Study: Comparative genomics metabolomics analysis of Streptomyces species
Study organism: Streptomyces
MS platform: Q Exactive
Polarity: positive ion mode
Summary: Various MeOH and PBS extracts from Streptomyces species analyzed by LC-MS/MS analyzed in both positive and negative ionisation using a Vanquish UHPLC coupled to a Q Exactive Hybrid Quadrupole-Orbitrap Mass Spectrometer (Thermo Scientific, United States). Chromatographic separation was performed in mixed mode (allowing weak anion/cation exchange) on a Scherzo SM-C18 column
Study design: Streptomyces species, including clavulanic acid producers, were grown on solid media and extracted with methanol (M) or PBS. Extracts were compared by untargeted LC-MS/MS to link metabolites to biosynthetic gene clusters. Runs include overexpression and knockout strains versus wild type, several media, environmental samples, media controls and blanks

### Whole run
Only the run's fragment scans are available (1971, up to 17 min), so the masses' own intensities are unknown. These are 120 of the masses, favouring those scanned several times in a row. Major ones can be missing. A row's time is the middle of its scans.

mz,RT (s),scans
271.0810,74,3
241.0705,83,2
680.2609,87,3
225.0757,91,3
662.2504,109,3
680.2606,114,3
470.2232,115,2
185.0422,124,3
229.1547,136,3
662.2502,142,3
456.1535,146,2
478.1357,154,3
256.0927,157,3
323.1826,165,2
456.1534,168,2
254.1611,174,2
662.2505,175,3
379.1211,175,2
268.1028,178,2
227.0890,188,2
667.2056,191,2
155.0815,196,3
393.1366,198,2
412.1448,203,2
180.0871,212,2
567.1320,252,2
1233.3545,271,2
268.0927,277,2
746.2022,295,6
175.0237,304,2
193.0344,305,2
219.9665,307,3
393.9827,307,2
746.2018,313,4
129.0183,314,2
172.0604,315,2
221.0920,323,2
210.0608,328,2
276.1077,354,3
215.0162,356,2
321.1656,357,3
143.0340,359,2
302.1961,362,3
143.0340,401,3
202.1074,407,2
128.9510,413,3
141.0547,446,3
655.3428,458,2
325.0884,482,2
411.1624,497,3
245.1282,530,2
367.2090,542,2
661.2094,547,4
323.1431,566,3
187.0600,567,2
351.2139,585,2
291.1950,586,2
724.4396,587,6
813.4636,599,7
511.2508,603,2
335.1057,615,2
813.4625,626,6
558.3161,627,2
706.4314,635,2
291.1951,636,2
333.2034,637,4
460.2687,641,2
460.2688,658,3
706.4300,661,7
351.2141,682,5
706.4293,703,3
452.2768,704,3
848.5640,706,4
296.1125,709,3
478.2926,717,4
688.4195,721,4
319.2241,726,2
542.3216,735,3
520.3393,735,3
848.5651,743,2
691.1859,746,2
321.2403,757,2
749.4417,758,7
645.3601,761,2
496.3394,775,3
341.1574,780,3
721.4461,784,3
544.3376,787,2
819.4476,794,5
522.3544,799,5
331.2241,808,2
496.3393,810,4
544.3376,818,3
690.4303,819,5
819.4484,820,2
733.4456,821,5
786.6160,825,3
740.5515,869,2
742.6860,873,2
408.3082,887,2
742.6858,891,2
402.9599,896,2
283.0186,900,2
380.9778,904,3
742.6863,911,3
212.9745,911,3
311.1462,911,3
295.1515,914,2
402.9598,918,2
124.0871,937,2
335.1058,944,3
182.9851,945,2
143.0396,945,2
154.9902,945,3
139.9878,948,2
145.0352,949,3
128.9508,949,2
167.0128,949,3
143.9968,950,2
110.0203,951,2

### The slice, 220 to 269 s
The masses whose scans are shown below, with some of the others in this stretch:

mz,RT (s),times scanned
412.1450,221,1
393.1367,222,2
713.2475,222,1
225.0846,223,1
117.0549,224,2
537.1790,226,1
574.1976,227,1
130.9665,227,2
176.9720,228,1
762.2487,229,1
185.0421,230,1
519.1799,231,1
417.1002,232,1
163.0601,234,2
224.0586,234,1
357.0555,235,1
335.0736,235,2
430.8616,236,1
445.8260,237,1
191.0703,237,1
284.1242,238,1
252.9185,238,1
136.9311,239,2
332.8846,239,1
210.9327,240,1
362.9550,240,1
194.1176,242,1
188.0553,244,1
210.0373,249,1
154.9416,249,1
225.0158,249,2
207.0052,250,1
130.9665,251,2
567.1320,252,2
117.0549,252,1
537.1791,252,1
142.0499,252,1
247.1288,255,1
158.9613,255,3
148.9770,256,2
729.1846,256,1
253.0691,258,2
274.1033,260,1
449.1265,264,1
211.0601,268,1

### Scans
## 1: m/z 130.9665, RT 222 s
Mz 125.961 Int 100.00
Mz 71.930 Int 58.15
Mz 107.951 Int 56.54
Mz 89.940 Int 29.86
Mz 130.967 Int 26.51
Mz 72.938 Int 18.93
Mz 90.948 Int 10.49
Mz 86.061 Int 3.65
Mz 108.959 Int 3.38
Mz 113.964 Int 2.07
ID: Reads as inorganic or metal-containing ion. Confidence 0.80.

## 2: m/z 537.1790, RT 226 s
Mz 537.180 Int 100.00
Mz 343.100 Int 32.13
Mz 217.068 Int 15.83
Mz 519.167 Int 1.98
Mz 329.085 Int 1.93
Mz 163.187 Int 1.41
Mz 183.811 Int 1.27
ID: Ion formula probably C20H34NaO15+. Confidence 0.54. Class: Organooxygen compounds.
Assigned peaks: m/z 217.068 C7H14NaO6+; m/z 329.085 C12H18NaO9+; m/z 343.100 C13H20NaO9+; m/z 537.180 C20H34NaO15+ (precursor)

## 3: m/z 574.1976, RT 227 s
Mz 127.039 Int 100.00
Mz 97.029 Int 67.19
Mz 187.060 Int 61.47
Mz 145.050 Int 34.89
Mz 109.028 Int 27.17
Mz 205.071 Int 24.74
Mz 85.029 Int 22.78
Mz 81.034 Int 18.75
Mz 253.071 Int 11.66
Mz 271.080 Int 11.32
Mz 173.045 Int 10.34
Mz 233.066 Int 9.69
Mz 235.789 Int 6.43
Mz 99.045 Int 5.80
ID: Ion formula probably C21H36NO17+. Confidence 0.85.
Assigned peaks: m/z 81.034 C5H5O+; m/z 85.029 C4H5O2+; m/z 97.029 C5H5O2+; m/z 99.045 C5H7O2+; m/z 109.028 C6H5O2+; m/z 127.039 C6H7O3+; m/z 145.050 C6H9O4+; m/z 173.045 C7H9O5+; m/z 187.060 C8H11O5+; m/z 205.071 C8H13O6+; m/z 233.066 C9H13O7+; m/z 253.071 C12H13O6+

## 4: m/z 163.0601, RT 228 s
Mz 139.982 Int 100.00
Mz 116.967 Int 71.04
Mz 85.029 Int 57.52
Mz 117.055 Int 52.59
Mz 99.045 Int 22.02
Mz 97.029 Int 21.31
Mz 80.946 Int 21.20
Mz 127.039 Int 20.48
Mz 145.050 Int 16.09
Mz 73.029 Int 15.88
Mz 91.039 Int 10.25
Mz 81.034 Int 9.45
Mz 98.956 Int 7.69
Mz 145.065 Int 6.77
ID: Ion formula C6H11O5+; adduct and structure open. Confidence 0.98.
Assigned peaks: m/z 73.029 C3H5O2+; m/z 81.034 C5H5O+; m/z 85.029 C4H5O2+; m/z 91.039 C3H7O3+; m/z 97.029 C5H5O2+; m/z 99.045 C5H7O2+; m/z 117.055 C5H9O3+; m/z 127.039 C6H7O3+; m/z 145.050 C6H9O4+

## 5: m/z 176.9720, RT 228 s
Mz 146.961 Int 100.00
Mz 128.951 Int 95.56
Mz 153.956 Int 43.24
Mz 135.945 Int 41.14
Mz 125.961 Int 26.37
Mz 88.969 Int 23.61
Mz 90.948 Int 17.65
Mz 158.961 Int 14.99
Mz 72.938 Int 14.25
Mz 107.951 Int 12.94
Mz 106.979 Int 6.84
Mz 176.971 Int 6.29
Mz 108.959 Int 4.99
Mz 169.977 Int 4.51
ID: Reads as inorganic or metal-containing ion. Confidence 0.80.

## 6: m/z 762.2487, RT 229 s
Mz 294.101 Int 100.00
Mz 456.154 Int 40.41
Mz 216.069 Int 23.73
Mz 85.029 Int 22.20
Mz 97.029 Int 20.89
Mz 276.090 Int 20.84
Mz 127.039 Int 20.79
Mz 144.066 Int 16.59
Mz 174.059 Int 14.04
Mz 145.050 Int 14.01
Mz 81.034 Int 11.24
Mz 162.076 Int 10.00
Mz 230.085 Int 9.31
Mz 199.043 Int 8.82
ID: By mass alone: 145.050 C6H9O4+, 144.066 C6H10NO3+, 127.039 C6H7O3+, 97.029 C5H5O2+, 85.029 C4H5O2+, 81.034 C5H5O+.

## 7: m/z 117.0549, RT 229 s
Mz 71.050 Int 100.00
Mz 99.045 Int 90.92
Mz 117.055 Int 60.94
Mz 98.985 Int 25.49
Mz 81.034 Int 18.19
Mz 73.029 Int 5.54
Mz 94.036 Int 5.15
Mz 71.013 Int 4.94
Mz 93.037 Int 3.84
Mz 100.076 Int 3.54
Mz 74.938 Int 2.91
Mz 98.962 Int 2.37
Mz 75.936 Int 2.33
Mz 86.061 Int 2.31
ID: Likely formula C5H8O3 ([M+H]+, ion C5H9O3+). Confidence 0.72.
Assigned peaks: m/z 71.013 C3H3O2+; m/z 71.050 C4H7O+; m/z 73.029 C3H5O2+; m/z 81.034 C5H5O+; m/z 99.045 C5H7O2+; m/z 117.055 C5H9O3+ (precursor)

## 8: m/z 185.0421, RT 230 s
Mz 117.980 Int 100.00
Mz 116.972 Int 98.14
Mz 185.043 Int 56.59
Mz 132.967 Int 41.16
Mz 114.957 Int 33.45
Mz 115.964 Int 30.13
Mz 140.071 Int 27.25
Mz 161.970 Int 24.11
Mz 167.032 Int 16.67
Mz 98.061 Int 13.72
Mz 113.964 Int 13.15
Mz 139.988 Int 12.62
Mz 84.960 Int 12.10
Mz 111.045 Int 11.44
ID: Neutral losses: H2O to 167.032.

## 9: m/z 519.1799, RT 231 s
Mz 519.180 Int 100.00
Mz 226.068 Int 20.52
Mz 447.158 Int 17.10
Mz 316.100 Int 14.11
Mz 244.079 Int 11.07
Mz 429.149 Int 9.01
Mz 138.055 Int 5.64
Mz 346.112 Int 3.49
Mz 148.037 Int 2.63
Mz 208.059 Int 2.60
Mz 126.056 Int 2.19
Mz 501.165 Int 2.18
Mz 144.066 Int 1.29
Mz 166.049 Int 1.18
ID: Likely (NAG)(NAM)-None, CC(=O)NC1C(OC2C(CO)OC(O)C(NC(C)=O)C2OC(C)C(=O)O)OC(CO)C(O)C1O (C19H32N2O13, [M+Na]+). Confidence 0.75. Class: Organooxygen compounds.
Assigned peaks: m/z 126.056 C6H8NO2+; m/z 138.055 C7H8NO2+; m/z 144.066 C6H10NO3+; m/z 148.037 C6H7NNaO2+; m/z 166.049 C6H9NNaO3+; m/z 208.059 C8H11NNaO4+; m/z 226.068 C8H13NNaO5+; m/z 244.079 C8H15NNaO6+; m/z 346.112 C12H21NNaO9+; m/z 429.149 C16H26N2NaO10+; m/z 519.180 C19H32N2NaO13+ (precursor)
Ranked candidates for C19H32N2O13 [M+Na]+: (NAG)(NAM)-None, CC(=O)NC1C(OC2C(CO)OC(O)C(NC(C)=O)C2OC(C)C(=O)O)OC(CO)C(O)C1O (75%); CC(=O)NC(C=O)C(OC(C)C(=O)O)C(OC1OC(CO)C(O)C(O)C1NC(C)=O)C(O)CO (10%); beta-MurNAc-(1->4)-GlcpNAc, CC(=O)NC1C(O)OC(CO)C(OC2OC(CO)C(O)C(OC(C)C(=O)O)C2NC(C)=O)C1O (3%); none of these (12%)

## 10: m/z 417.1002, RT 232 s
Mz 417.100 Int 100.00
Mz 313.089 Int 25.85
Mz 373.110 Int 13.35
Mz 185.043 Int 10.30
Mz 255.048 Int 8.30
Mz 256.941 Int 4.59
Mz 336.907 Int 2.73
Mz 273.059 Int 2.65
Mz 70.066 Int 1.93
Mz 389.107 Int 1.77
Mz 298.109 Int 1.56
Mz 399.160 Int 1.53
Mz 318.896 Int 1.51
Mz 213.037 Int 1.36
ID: Ion formula probably C15H22NaO12+.

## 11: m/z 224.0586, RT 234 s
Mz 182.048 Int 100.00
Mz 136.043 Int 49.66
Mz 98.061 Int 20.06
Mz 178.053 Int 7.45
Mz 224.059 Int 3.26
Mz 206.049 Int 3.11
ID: Tentatively N-acetyl-methionine sulfone, CC(=O)NC(CCS(C)(=O)=O)C(=O)O or a related isomer (C7H13NO5S, [M+H]+). Confidence 0.51. Class: Carboxylic acids and derivatives.
Assigned peaks: m/z 98.061 C5H8NO+; m/z 136.043 C4H10NO2S+; m/z 178.053 C6H12NO3S+; m/z 182.048 C5H12NO4S+; m/z 224.059 C7H14NO5S+ (precursor)
Ranked candidates for C7H13NO5S [M+H]+: N-acetyl-methionine sulfone, CC(=O)NC(CCS(C)(=O)=O)C(=O)O (41%); none of these (59%)

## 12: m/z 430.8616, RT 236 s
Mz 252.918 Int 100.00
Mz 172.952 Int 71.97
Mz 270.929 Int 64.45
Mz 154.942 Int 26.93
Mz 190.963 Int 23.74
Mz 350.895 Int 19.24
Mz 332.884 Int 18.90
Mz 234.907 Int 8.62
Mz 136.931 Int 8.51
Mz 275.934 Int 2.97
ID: Reads as inorganic or metal-containing ion. Confidence 0.80.

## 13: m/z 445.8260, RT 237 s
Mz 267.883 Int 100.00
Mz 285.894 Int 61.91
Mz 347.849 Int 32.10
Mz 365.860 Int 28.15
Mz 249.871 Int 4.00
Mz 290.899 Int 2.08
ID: Reads as inorganic or metal-containing ion. Confidence 0.80.

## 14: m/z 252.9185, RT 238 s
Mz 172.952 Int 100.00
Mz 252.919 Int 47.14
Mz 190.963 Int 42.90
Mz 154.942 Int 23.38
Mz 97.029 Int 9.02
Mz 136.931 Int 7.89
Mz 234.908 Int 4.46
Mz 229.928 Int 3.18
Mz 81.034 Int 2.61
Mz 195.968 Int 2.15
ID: Reads as inorganic or metal-containing ion. Confidence 0.80.

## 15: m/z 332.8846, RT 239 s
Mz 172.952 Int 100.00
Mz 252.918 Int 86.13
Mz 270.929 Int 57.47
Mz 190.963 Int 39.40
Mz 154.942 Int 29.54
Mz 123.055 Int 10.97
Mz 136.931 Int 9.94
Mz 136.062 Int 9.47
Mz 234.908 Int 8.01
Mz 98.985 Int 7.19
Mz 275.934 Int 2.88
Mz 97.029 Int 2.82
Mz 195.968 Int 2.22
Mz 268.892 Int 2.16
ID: Reads as inorganic or metal-containing ion. Confidence 0.80.

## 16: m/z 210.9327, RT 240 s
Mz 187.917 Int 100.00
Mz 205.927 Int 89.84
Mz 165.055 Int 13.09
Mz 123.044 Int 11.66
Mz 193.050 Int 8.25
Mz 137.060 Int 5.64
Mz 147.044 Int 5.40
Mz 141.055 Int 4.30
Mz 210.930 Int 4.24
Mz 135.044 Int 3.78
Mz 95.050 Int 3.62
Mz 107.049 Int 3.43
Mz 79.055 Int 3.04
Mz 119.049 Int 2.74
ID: Reads as inorganic or metal-containing ion. Confidence 0.80.

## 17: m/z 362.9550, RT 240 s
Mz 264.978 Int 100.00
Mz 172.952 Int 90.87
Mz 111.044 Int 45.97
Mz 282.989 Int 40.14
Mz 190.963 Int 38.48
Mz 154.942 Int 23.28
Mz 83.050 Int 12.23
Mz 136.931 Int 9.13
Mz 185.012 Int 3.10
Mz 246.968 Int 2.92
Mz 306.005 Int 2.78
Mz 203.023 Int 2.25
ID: Reads as inorganic or metal-containing ion. Confidence 0.65.

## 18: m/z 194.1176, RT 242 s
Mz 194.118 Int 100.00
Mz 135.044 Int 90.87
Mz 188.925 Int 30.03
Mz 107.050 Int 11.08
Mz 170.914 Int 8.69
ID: [M]+ of C11H16NO2; best candidate, uncertain: (4-carboxyphenyl)methyl-trimethylazanium, C[N+](C)(C)Cc1ccc(C(=O)O)cc1. Confidence 0.66.
Assigned peaks: m/z 107.050 C7H7O+; m/z 135.044 C8H7O2+; m/z 194.118 C11H16NO2+ (precursor)
Ranked candidates for C11H16NO2 [M]+: (4-carboxyphenyl)methyl-trimethylazanium, C[N+](C)(C)Cc1ccc(C(=O)O)cc1 (66%); (3-carboxyphenyl)methyl-trimethylazanium, C[N+](C)(C)Cc1cccc(C(=O)O)c1 (3%); none of these (31%)

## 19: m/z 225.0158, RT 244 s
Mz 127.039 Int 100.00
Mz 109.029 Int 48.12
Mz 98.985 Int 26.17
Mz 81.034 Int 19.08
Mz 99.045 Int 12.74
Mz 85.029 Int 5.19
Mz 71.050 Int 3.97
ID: Ion formula C6H10O7P+; adduct and structure open. Confidence 0.96.
Assigned peaks: m/z 81.034 C5H5O+; m/z 85.029 C4H5O2+; m/z 98.985 H4O4P+; m/z 99.045 C5H7O2+; m/z 109.029 C6H5O2+; m/z 127.039 C6H7O3+
Ranked candidates: O=P1(O)OCC2OC(O)C(O)C(O)C2O1 as [M+H-H2O]+ (6%); O=C1C=CC(C(O)COP(=O)(O)O)O1 as [M+H]+ (4%); O=C1COP(=O)(O)OCC(O)C(O)C1O as [M+H-H2O]+ (4%); none of these (86%)

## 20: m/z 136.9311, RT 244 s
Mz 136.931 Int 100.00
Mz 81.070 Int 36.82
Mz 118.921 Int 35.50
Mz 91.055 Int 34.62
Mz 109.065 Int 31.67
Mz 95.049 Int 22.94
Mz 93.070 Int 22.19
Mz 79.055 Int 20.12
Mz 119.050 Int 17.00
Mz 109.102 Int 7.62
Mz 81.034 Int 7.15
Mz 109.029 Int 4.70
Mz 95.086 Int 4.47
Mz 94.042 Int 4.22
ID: Neutral losses: H2O to 118.921.

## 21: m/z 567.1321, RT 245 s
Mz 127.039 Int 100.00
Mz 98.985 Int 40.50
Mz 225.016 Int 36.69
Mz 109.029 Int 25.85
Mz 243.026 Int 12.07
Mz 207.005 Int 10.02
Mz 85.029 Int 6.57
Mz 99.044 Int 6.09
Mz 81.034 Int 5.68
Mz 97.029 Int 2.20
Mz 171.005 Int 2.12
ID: Ion formula C18H32O18P+; adduct and structure open. Confidence 0.95. Class: Organooxygen compounds.
Assigned peaks: m/z 81.034 C5H5O+; m/z 85.029 C4H5O2+; m/z 98.985 H4O4P+; m/z 99.044 C5H7O2+; m/z 109.029 C6H5O2+; m/z 127.039 C6H7O3+; m/z 207.005 C6H8O6P+; m/z 225.016 C6H10O7P+; m/z 243.026 C6H12O8P+

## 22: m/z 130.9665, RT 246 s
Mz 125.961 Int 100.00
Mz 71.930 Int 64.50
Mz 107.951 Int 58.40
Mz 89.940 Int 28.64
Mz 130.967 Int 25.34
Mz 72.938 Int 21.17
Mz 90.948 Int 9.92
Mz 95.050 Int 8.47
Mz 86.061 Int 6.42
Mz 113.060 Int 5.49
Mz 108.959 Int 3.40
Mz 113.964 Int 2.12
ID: Reads as inorganic or metal-containing ion. Confidence 0.80.

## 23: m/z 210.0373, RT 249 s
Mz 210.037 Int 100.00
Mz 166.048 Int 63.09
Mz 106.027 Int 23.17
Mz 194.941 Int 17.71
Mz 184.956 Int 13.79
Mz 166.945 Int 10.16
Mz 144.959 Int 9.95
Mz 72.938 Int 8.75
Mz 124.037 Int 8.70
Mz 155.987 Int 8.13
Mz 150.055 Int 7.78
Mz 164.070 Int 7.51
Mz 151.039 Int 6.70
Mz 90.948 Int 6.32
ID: Likely formula C7H9NO5 ([M+Na]+, ion C7H9NNaO5+).

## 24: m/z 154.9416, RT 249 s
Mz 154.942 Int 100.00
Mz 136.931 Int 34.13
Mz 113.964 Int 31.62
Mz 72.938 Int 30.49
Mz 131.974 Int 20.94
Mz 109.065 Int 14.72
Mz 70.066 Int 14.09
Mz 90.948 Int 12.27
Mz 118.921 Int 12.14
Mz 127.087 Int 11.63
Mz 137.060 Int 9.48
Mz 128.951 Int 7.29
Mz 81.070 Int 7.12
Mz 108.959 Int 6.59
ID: Neutral losses: H2O to 136.931, 2 H2O to 118.921.

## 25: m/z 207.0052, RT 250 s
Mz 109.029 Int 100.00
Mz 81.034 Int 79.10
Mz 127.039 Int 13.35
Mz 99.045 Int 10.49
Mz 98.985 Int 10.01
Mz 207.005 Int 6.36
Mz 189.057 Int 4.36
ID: Ion formula C6H8O6P+; adduct and structure open. Confidence 1.00.
Assigned peaks: m/z 81.034 C5H5O+; m/z 98.985 H4O4P+; m/z 99.045 C5H7O2+; m/z 109.029 C6H5O2+; m/z 127.039 C6H7O3+; m/z 207.005 C6H8O6P+ (precursor)

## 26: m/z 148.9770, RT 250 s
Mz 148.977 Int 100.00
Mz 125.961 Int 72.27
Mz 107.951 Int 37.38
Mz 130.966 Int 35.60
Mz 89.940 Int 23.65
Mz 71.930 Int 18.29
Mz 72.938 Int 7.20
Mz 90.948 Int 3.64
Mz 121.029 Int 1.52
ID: Reads as inorganic or metal-containing ion. Confidence 0.80.

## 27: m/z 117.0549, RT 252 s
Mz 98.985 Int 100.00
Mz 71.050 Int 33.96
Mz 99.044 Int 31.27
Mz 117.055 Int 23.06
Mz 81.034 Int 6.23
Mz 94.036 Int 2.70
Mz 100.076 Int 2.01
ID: Likely formula C5H8O3 ([M+H]+, ion C5H9O3+). Much of the strong signal is not assigned to this ion.

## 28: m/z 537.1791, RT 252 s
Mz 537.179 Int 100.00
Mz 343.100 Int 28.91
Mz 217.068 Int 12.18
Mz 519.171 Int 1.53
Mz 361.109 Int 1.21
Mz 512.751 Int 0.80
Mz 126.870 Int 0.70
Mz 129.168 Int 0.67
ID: Ion formula probably C20H34NaO15+. Confidence 0.54. Class: Organooxygen compounds.
Assigned peaks: m/z 217.068 C7H14NaO6+; m/z 343.100 C13H20NaO9+; m/z 519.171 C20H32NaO14+; m/z 537.179 C20H34NaO15+ (precursor)

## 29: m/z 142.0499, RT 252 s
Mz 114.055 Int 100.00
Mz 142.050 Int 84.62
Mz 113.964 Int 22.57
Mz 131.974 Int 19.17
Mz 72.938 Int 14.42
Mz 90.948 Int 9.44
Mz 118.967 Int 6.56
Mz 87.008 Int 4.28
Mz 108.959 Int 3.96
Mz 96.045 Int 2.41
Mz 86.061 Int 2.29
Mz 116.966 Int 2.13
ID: Ion formula probably C6H8NO3+. Confidence 0.66.
Assigned peaks: m/z 87.008 C3H3O3+; m/z 114.055 C5H8NO2+; m/z 142.050 C6H8NO3+ (precursor)

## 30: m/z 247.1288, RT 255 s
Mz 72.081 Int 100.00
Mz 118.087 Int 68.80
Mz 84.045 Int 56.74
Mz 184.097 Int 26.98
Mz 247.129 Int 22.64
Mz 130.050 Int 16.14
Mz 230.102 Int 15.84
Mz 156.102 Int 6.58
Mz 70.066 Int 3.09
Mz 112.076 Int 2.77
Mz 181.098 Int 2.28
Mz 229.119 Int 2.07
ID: [M+H]+ of C10H18N2O5; best candidate, uncertain: gamma-glutamylvaline, CC(C)C(NC(=O)CCC(N)C(=O)O)C(=O)O. Confidence 0.63. Class: Carboxylic acids and derivatives.
Assigned peaks: m/z 72.081 C4H10N+; m/z 84.045 C4H6NO+; m/z 118.087 C5H12NO2+; m/z 130.050 C5H8NO3+; m/z 156.102 C8H14NO2+; m/z 184.097 C9H14NO3+; m/z 230.102 C10H16NO5+; m/z 247.129 C10H19N2O5+ (precursor)
Ranked candidates for C10H18N2O5 [M+H]+: gamma-glutamylvaline, CC(C)C(NC(=O)CCC(N)C(=O)O)C(=O)O (63%); 2-amino-5-[[(1S)-1-carboxybutyl]amino]-5-oxopentanoic acid, CCCC(NC(=O)CCC(N)C(=O)O)C(=O)O (4%); none of these (33%)

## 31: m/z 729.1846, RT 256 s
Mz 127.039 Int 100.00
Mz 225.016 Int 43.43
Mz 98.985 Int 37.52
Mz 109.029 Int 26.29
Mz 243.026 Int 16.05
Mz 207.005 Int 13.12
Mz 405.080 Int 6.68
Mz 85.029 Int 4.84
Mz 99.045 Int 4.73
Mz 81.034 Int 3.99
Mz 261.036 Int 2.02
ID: Ion formula C24H42O23P+; adduct and structure open. Confidence 0.96. Class: Organooxygen compounds.
Assigned peaks: m/z 85.029 C4H5O2+; m/z 98.985 H4O4P+; m/z 99.045 C5H7O2+; m/z 109.029 C6H5O2+; m/z 127.039 C6H7O3+; m/z 207.005 C6H8O6P+; m/z 225.016 C6H10O7P+; m/z 243.026 C6H12O8P+; m/z 405.080 C12H22O13P+

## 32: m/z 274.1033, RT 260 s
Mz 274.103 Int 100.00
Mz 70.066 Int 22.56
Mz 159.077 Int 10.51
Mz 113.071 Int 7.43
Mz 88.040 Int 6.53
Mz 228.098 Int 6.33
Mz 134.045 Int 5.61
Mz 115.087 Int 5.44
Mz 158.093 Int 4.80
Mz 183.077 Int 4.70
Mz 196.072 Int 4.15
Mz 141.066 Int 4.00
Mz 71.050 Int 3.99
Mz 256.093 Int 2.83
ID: Ion formula probably C10H16N3O6+. Confidence 0.81.
Assigned peaks: m/z 70.066 C4H8N+; m/z 71.050 C4H7O+; m/z 88.040 C3H6NO2+; m/z 113.071 C5H9N2O+; m/z 115.087 C5H11N2O+; m/z 134.045 C4H8NO4+; m/z 141.066 C6H9N2O2+; m/z 158.093 C6H12N3O2+; m/z 159.077 C6H11N2O3+; m/z 183.077 C8H11N2O3+; m/z 196.072 C8H10N3O3+; m/z 228.098 C9H14N3O4+; m/z 256.093 C10H14N3O5+; m/z 274.103 C10H16N3O6+ (precursor)

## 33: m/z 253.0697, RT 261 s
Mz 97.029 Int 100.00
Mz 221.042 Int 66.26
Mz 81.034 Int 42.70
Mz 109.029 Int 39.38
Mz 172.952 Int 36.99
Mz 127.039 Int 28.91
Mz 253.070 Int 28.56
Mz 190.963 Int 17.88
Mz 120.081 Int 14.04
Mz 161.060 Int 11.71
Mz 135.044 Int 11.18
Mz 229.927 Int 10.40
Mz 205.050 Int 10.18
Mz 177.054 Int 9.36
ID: By mass alone: 127.039 C6H7O3+, 109.029 C6H5O2+, 97.029 C5H5O2+, 81.034 C5H5O+.

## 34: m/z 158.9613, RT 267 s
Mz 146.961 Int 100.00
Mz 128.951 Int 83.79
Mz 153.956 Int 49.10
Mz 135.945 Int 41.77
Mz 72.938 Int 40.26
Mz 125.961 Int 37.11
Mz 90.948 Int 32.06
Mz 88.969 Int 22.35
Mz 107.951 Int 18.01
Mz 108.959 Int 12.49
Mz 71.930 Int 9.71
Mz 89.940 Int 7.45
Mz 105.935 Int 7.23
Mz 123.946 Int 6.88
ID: Reads as salt cluster ion. Confidence 0.80.

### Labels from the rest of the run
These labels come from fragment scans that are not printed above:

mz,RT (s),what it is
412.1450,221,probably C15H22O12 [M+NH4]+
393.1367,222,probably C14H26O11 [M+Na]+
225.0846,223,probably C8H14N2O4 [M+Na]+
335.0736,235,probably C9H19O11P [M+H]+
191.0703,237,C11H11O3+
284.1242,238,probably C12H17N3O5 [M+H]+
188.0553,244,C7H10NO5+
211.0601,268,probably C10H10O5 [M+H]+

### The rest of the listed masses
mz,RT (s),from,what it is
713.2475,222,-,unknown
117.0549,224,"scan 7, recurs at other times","probably C5H8O3 [M+H]+ (perhaps background, or a peak's tail)"
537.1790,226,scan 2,tentatively C20H34NaO15+
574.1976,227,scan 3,tentatively C21H36NO17+
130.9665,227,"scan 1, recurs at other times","probably an inorganic or metal-containing ion (perhaps background, or a peak's tail)"
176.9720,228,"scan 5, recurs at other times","probably an inorganic or metal-containing ion (perhaps background, or a peak's tail)"
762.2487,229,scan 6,unknown
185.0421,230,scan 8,unknown
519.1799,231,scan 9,"likely (NAG)(NAM)-None, C19H32N2O13 [M+Na]+"
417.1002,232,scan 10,tentatively C15H22NaO12+
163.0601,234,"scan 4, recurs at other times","C6H11O5+ (perhaps background, or a peak's tail)"
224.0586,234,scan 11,"tentatively N-acetyl-methionine sulfone or an isomer, C7H13NO5S [M+H]+"
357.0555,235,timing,probably [M+Na]+ of the molecule that gives 335.0736 (C9H19O11P)
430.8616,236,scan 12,probably an inorganic or metal-containing ion
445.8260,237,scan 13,probably an inorganic or metal-containing ion
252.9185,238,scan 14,probably an inorganic or metal-containing ion
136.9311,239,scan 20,unknown
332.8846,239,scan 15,probably an inorganic or metal-containing ion
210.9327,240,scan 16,probably an inorganic or metal-containing ion
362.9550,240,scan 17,probably an inorganic or metal-containing ion
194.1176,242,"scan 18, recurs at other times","tentatively (4-carboxyphenyl)methyl-trimethylazanium, C11H16NO2 [M]+, usually a lab contaminant (perhaps background, or a peak's tail)"
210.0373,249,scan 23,probably C7H9NO5 [M+Na]+
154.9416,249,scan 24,unknown
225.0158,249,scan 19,C6H10O7P+
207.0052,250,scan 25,C6H8O6P+
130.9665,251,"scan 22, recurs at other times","probably an inorganic or metal-containing ion (perhaps background, or a peak's tail)"
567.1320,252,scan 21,C18H32O18P+
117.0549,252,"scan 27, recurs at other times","probably C5H8O3 [M+H]+ (the spectrum may be mixed) (perhaps background, or a peak's tail)"
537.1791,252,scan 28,tentatively C20H34NaO15+
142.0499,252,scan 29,tentatively C6H8NO3+
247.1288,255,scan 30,"tentatively gamma-glutamylvaline, C10H18N2O5 [M+H]+"
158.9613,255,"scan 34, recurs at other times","probably a salt cluster ion (perhaps background, or a peak's tail)"
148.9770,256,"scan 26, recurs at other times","probably an inorganic or metal-containing ion (perhaps background, or a peak's tail)"
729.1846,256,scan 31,C24H42O23P+
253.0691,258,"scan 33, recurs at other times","unknown (perhaps background, or a peak's tail)"
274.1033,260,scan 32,tentatively C10H16N3O6+
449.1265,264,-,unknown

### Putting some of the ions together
- At 235 s, 2 masses probably come from one molecule, C9H19O11P: 335.0736 [M+H]+ and 357.0555 [M+Na]+.